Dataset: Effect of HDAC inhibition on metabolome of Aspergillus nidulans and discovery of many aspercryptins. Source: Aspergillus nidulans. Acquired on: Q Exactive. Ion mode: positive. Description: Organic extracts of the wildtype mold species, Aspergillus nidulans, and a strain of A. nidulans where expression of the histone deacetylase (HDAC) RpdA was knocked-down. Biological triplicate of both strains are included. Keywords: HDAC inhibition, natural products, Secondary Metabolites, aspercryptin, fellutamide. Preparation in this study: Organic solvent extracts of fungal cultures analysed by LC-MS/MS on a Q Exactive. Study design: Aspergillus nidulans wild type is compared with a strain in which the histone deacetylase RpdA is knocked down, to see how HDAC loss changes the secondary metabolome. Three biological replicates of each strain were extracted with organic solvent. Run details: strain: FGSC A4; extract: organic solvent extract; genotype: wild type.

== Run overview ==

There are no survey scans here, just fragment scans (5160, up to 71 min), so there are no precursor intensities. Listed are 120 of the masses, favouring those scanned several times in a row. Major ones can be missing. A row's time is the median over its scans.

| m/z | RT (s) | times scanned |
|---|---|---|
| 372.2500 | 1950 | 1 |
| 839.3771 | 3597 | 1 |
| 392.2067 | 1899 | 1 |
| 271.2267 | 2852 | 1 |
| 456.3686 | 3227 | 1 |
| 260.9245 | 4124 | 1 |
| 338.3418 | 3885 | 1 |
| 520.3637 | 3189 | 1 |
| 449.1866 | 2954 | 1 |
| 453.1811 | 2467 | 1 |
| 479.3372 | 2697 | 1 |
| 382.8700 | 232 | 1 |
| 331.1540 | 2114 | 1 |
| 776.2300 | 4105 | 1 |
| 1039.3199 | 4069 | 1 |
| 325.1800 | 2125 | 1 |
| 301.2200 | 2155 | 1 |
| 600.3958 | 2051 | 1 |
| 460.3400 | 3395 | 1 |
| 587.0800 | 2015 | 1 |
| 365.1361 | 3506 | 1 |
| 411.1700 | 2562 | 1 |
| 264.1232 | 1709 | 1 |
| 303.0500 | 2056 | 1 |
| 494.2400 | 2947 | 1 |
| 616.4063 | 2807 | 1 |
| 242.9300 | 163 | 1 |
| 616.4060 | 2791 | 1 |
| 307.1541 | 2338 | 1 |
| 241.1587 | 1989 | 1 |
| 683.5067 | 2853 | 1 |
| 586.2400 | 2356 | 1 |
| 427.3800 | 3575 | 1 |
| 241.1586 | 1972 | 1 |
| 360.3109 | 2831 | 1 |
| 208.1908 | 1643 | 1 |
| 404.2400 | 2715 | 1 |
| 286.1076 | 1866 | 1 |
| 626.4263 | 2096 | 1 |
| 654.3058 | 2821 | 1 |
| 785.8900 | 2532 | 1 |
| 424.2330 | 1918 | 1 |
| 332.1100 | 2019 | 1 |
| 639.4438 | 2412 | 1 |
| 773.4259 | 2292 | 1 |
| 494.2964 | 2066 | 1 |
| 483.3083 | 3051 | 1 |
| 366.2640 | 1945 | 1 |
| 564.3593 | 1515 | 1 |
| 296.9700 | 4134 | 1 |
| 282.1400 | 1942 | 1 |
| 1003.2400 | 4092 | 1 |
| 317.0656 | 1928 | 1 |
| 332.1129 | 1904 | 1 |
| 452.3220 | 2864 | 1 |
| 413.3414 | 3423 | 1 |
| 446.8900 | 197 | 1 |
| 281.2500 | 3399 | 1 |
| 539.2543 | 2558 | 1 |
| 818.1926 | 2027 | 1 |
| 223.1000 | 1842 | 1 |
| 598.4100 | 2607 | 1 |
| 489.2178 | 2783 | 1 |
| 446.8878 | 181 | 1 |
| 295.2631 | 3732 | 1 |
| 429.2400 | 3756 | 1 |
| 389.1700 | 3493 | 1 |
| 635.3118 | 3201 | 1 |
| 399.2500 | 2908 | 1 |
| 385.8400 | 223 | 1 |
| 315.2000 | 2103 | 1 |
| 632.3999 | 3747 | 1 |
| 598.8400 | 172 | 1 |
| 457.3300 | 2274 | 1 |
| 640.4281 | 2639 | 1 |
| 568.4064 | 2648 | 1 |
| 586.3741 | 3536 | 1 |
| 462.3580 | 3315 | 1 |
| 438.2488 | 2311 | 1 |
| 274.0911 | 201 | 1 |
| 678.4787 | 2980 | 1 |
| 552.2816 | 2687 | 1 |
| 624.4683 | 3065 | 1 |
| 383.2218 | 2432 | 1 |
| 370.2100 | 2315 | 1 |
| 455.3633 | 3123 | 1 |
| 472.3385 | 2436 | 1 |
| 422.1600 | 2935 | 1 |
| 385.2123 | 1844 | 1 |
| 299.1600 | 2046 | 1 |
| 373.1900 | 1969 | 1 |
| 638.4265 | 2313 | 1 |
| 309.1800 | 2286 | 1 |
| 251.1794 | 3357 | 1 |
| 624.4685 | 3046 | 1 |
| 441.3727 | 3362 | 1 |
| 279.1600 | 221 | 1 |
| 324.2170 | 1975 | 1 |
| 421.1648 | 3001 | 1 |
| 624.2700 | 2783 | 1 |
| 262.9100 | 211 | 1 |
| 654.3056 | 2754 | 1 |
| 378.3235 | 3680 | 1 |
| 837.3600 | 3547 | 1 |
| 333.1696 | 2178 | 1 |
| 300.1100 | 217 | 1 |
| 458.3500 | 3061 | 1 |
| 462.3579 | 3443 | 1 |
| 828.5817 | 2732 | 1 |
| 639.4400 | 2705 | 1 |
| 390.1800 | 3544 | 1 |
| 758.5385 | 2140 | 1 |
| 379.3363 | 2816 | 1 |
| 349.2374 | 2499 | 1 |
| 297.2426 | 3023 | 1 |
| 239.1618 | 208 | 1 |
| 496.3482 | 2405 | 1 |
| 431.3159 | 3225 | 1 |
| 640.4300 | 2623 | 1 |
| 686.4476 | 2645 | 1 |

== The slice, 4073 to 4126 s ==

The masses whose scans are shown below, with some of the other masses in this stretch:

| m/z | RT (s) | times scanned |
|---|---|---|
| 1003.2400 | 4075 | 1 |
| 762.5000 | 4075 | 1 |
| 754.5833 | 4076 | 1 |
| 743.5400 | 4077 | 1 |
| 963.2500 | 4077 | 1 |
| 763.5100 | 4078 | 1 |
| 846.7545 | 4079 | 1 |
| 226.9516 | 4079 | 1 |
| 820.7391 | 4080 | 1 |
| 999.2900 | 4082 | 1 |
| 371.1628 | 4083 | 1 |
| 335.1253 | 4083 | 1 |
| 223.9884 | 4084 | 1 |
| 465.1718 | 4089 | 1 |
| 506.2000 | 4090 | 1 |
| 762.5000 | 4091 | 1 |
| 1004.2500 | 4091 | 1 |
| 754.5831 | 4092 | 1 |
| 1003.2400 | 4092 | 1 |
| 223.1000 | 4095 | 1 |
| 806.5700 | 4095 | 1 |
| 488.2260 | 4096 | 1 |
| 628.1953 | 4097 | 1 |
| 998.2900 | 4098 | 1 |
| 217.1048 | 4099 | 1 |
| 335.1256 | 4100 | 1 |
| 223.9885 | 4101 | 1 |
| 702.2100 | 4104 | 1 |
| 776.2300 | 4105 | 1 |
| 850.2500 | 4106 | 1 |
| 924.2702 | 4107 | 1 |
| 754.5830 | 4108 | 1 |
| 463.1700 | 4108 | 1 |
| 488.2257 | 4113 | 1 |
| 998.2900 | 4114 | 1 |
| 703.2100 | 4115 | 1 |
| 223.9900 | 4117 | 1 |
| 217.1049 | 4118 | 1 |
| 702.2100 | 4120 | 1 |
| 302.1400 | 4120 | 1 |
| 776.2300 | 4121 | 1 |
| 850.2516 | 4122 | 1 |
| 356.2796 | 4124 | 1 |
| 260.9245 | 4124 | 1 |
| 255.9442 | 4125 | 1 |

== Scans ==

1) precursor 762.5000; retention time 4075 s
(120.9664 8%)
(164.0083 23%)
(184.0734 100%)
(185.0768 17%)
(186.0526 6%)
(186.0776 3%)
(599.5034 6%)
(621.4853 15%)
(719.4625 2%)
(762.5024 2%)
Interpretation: Ion formula probably C41H74NNaO8P+. (p = 0.74). Class: Glycerophospholipids.
Peak assignments:
  164.0083: C2H8NNaO4P+
  621.4853: C39H66NaO4+ (C2H8NO4P lost)
  762.5024: C41H74NNaO8P+ (precursor)

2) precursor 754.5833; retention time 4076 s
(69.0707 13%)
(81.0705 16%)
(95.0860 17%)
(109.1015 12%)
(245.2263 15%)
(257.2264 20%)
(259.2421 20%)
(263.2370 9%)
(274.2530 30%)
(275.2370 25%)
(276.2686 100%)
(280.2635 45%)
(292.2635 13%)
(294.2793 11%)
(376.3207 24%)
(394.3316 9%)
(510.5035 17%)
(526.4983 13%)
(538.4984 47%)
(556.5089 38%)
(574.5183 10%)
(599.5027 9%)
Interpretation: C43H80NO9+; most likely C43H79NO9 as [M+H]+. No structure assigned. (p = 0.87).
Peak assignments:
  69.0707: C5H9+
  81.0705: C6H9+
  95.0860: C7H11+
  109.1015: C8H13+
  245.2263: C18H29+
  257.2264: C19H29+
  259.2421: C19H31+
  263.2370: C18H31O+
  274.2530: C19H32N+
  275.2370: C19H31O+
  276.2686: C19H34N+
  280.2635: C18H34NO+
  292.2635: C19H34NO+
  294.2793: C19H36NO+
  376.3207: C24H42NO2+
  394.3316: C24H44NO3+
  510.5035: C36H64N+
  526.4983: C36H64NO+
  556.5089: C37H66NO2+ (C6H14O7 lost)

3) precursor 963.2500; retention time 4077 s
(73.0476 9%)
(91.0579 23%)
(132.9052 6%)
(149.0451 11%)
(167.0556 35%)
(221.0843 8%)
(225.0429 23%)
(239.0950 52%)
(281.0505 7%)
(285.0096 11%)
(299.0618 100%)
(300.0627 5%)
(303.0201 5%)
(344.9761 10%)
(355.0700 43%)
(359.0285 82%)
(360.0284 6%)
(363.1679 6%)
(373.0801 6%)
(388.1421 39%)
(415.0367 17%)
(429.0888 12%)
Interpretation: Likely siloxane background ion. (p = 0.95)

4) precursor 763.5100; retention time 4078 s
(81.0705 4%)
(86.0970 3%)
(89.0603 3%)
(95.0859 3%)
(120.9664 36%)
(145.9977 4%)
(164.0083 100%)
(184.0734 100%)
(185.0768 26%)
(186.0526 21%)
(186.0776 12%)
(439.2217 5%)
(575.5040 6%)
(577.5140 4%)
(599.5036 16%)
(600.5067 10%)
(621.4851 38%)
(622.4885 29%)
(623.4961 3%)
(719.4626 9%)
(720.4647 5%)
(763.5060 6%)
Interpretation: Ion formula probably C41H74NNaO8P+. What was isolated is the M+1 isotope of that ion. (p = 0.69)

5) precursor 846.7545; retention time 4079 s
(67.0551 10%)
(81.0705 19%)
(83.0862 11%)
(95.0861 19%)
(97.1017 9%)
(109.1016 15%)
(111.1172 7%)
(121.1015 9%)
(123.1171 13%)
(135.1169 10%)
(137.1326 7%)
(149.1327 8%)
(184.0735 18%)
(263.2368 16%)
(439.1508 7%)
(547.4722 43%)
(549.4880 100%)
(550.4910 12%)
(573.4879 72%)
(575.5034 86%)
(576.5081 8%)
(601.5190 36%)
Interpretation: Lipid: TG 50:3 (C53H96O6, [M+NH4]+).
Peak assignments:
  67.0551: C5H7+
  81.0705: C6H9+
  83.0862: C6H11+
  95.0861: C7H11+
  97.1017: C7H13+
  109.1016: C8H13+
  111.1172: C8H15+
  121.1015: C9H13+
  123.1171: C9H15+
  135.1169: C10H15+
  137.1326: C10H17+
  149.1327: C11H17+
  263.2368: C18H31O+
  547.4722: C35H63O4+
  549.4880: C35H65O4+
  573.4879: C37H65O4+
  575.5034: C37H67O4+
  601.5190: C39H69O4+

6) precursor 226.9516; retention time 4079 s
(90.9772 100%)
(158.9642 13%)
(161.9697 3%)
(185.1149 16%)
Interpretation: Likely salt cluster ion. (p = 0.97)

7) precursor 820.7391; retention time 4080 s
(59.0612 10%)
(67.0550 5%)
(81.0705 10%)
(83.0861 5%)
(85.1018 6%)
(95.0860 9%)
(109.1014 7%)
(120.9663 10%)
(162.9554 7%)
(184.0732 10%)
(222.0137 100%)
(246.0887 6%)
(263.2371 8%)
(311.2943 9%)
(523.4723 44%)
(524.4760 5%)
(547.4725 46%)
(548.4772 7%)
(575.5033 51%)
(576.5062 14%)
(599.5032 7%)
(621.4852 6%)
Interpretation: triacylglycerol; TG 48:2; C51H94O6; [M+NH4]+.
Peak assignments:
  67.0550: C5H7+
  81.0705: C6H9+
  83.0861: C6H11+
  85.1018: C6H13+
  95.0860: C7H11+
  109.1014: C8H13+
  263.2371: C18H31O+
  311.2943: C20H39O2+
  523.4723: C33H63O4+
  547.4725: C35H63O4+
  575.5033: C37H67O4+

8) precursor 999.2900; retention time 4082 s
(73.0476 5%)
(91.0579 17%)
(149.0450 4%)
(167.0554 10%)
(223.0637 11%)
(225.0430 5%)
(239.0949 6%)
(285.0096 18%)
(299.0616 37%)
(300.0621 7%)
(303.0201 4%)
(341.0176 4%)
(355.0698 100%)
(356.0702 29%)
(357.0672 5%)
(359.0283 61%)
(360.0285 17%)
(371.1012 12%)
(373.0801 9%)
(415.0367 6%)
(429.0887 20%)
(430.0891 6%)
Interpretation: Likely siloxane background ion. (p = 0.95)

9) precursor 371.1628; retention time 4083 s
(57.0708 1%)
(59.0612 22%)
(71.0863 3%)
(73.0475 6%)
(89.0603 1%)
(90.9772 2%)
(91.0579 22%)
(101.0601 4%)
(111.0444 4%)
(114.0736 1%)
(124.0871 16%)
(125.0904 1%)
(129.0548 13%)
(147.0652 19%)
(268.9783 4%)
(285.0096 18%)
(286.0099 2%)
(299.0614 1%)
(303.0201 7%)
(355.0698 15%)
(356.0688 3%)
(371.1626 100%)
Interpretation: Likely siloxane background ion. (p = 0.95)

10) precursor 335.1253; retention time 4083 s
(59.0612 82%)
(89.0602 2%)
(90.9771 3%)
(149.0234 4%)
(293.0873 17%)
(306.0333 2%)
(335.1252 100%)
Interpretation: The ion is C19H20NaO4+. Another ion of the same compound would help confirm this.

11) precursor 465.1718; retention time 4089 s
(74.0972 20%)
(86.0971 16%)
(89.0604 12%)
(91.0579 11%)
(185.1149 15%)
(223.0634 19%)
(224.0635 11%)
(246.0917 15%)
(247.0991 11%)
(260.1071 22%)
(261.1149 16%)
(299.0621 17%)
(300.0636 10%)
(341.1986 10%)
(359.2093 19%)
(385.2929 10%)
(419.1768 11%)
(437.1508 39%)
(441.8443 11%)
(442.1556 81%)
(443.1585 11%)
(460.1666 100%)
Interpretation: Fragments with one fitting formula: 89.0604 C4H9O2+, 86.0971 C5H12N+, 74.0972 C4H12N+. Often a marker: 86.0971 (leucine or isoleucine immonium); isomers are possible.

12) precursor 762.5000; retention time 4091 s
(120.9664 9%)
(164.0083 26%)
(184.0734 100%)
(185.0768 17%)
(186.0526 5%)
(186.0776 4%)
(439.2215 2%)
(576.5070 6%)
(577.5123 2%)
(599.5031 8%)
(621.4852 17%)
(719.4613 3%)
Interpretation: Ion formula probably C41H74NNaO8P+. (p = 0.74). Class: Glycerophospholipids.
Peak assignments:
  164.0083: C2H8NNaO4P+
  621.4852: C39H66NaO4+ (C2H8NO4P lost)

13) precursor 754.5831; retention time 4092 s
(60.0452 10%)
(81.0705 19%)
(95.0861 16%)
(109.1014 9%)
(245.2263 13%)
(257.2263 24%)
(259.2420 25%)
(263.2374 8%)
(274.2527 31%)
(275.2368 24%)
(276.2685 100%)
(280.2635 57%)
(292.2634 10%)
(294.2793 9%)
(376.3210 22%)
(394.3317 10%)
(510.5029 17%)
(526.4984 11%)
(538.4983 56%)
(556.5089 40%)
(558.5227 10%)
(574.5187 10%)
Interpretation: C43H80NO9+; most likely C43H79NO9 as [M+H]+. No structure assigned. (p = 0.87).
Peak assignments:
  60.0452: C2H6NO+
  81.0705: C6H9+
  95.0861: C7H11+
  109.1014: C8H13+
  245.2263: C18H29+
  257.2263: C19H29+
  259.2420: C19H31+
  263.2374: C18H31O+
  274.2527: C19H32N+
  275.2368: C19H31O+
  276.2685: C19H34N+
  280.2635: C18H34NO+
  292.2634: C19H34NO+
  294.2793: C19H36NO+
  376.3210: C24H42NO2+
  394.3317: C24H44NO3+
  526.4984: C36H64NO+
  556.5089: C37H66NO2+ (C6H14O7 lost)

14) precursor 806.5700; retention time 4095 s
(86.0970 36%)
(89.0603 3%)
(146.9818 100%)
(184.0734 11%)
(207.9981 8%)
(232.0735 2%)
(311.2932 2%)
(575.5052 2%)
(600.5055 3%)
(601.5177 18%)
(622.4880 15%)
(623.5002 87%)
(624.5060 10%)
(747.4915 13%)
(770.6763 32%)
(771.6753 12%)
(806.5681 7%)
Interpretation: Ion formula probably C44H82NNaO8P+. (p = 0.63). Class: Glycerophospholipids.
Peak assignments:
  86.0970: C5H12N+
  146.9818: C2H5NaO4P+
  207.9981: C3H8NNaO6P+
  601.5177: C37H70NaO4+
  806.5681: C44H82NNaO8P+ (precursor)

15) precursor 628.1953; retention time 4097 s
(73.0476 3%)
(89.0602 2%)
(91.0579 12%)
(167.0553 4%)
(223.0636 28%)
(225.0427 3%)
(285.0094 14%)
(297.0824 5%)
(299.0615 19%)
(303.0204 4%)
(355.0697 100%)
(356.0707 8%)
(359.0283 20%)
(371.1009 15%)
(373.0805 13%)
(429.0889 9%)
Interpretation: Likely siloxane background ion. (p = 0.95)

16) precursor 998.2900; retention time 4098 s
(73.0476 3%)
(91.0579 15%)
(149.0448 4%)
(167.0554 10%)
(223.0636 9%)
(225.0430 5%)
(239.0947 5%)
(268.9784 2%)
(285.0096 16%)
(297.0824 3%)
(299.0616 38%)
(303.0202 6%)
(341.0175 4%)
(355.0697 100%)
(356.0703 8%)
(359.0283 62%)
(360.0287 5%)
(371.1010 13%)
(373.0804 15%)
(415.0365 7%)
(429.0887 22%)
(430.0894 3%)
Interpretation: Likely siloxane background ion. (p = 0.95)

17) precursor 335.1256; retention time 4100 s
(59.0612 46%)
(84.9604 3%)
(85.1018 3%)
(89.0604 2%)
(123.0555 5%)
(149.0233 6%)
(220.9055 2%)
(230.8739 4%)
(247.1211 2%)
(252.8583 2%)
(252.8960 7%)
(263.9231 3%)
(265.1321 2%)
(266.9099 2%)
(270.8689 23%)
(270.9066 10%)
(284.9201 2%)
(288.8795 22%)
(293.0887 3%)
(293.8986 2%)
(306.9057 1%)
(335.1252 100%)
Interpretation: Fragments with one fitting formula: 123.0555 C6H7N2O+, 85.1018 C6H13+, 59.0612 C2H7N2+.

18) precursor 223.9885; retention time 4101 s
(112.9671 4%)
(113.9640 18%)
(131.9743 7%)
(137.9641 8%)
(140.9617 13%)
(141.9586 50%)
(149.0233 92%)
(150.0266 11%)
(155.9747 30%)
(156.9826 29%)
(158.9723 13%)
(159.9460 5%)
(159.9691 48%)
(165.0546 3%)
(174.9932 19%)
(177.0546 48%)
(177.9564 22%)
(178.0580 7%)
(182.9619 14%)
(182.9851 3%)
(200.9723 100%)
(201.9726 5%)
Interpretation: Likely inorganic or metal-containing ion. (p = 0.80)

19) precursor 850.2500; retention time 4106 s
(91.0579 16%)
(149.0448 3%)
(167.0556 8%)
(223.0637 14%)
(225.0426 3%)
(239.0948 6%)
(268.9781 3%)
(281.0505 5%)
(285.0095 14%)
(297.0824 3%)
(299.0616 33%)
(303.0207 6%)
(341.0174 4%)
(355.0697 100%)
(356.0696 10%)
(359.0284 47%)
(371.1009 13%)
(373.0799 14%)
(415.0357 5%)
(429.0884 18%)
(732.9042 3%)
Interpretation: Likely siloxane background ion. (p = 0.95)

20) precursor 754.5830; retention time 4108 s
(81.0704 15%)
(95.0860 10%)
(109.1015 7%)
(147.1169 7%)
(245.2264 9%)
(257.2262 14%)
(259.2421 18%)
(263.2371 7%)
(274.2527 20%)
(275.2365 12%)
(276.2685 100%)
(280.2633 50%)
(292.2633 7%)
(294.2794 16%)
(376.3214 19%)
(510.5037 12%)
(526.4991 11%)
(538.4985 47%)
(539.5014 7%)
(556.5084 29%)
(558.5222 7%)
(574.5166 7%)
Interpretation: C43H80NO9+; most likely C43H79NO9 as [M+H]+. No structure assigned. (p = 0.87).
Peak assignments:
  81.0704: C6H9+
  95.0860: C7H11+
  109.1015: C8H13+
  147.1169: C11H15+
  245.2264: C18H29+
  257.2262: C19H29+
  259.2421: C19H31+
  263.2371: C18H31O+
  274.2527: C19H32N+
  276.2685: C19H34N+
  280.2633: C18H34NO+
  292.2633: C19H34NO+
  294.2794: C19H36NO+
  376.3214: C24H42NO2+
  510.5037: C36H64N+
  526.4991: C36H64NO+

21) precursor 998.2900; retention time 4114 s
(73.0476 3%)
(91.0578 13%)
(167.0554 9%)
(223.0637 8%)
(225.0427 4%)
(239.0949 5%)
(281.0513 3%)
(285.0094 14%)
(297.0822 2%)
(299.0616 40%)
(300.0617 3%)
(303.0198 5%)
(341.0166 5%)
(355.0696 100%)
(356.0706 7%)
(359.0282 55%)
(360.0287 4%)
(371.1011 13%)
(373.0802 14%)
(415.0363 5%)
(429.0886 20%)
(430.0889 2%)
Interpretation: Likely siloxane background ion. (p = 0.95)

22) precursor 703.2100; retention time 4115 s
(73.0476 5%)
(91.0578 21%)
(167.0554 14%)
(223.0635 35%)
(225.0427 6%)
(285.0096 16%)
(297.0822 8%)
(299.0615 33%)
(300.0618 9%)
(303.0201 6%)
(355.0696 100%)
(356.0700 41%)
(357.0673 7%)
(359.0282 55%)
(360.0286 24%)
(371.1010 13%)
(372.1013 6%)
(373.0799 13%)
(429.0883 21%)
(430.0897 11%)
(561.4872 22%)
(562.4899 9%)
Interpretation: Likely siloxane background ion. (p = 0.95)

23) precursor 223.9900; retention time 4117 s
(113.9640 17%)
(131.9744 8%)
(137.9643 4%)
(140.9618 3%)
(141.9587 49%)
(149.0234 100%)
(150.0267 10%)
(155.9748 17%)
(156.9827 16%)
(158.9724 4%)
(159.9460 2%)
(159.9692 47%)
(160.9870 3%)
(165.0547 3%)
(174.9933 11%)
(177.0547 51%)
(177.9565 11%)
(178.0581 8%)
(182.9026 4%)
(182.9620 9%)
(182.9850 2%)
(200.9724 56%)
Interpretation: Likely inorganic or metal-containing ion. (p = 0.80)

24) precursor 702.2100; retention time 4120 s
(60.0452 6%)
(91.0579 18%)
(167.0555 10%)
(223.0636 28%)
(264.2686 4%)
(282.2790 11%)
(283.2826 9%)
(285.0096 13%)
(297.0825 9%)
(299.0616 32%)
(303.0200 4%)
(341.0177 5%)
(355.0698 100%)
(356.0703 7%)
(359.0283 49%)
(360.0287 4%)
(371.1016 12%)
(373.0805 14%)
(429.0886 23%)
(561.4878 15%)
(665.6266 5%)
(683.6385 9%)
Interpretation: Likely siloxane background ion. (p = 0.95)

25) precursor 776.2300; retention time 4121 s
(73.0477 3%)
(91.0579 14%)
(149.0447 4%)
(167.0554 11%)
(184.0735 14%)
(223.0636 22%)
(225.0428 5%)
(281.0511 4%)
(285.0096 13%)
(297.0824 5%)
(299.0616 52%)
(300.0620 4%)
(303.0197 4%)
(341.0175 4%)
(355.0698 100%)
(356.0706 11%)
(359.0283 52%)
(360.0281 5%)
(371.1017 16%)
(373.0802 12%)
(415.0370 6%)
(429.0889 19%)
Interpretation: Likely siloxane background ion. (p = 0.95)

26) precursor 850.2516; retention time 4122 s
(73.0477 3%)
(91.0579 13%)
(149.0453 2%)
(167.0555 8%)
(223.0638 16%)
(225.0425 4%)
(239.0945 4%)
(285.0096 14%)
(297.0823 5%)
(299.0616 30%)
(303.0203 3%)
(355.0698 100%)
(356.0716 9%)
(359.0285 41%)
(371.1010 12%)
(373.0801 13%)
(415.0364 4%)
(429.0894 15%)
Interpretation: Likely siloxane background ion. (p = 0.95)

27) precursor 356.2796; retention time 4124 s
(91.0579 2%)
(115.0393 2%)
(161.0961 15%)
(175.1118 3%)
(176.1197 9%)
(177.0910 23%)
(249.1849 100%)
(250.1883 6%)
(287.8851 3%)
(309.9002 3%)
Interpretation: C20H38NO4+; most likely C20H34O4 as [M+NH4]+. No structure assigned. Some main peaks are unassigned, so the spectrum may be mixed.

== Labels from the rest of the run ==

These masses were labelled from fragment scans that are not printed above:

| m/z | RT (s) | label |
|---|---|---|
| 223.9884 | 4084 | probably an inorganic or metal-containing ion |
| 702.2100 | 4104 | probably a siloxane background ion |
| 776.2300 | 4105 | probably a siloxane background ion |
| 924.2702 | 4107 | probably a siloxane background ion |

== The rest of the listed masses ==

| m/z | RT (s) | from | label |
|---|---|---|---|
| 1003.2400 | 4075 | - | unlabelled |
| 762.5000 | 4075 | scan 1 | tentatively C41H74NNaO8P+ |
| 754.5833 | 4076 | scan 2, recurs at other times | probably C43H79NO9 [M+H]+ (perhaps background, or a peak's tail) |
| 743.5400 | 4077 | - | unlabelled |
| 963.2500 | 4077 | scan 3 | probably a siloxane background ion |
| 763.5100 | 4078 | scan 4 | perhaps an isotope peak of C41H74NNaO8P+ |
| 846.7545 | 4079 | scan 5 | TG 50:3, C53H96O6 [M+NH4]+ |
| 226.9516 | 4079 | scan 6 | probably a salt cluster ion |
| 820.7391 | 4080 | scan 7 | TG 48:2, C51H94O6 [M+NH4]+ |
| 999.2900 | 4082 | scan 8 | probably a siloxane background ion |
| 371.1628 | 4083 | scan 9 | probably a siloxane background ion |
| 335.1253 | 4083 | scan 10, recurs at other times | probably C19H20NaO4+ (perhaps background, or a peak's tail) |
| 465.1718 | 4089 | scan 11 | unlabelled |
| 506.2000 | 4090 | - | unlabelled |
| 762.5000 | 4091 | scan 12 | tentatively C41H74NNaO8P+ |
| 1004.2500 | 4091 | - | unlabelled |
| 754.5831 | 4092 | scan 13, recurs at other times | probably C43H79NO9 [M+H]+ (perhaps background, or a peak's tail) |
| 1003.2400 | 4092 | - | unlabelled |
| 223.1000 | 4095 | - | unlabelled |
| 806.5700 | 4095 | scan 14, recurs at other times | tentatively C44H82NNaO8P+ (perhaps background, or a peak's tail) |
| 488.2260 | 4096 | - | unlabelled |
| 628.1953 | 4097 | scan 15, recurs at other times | probably a siloxane background ion (perhaps background, or a peak's tail) |
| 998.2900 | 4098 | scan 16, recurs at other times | probably a siloxane background ion (perhaps background, or a peak's tail) |
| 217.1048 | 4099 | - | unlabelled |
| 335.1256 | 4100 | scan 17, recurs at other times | unlabelled (perhaps background, or a peak's tail) |
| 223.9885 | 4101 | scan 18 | probably an inorganic or metal-containing ion |
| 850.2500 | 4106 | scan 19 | probably a siloxane background ion |
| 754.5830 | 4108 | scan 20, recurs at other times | probably C43H79NO9 [M+H]+ (perhaps background, or a peak's tail) |
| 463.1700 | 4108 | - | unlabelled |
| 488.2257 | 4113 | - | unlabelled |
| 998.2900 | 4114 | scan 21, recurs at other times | probably a siloxane background ion (perhaps background, or a peak's tail) |
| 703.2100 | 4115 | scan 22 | probably a siloxane background ion |
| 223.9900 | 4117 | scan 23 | probably an inorganic or metal-containing ion |
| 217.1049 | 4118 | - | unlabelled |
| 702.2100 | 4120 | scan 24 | probably a siloxane background ion |
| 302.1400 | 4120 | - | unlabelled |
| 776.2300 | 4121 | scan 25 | probably a siloxane background ion |
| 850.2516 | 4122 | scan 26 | probably a siloxane background ion |
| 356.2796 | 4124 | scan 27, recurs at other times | probably C20H34O4 [M+NH4]+ (the spectrum may be mixed) (perhaps background, or a peak's tail) |
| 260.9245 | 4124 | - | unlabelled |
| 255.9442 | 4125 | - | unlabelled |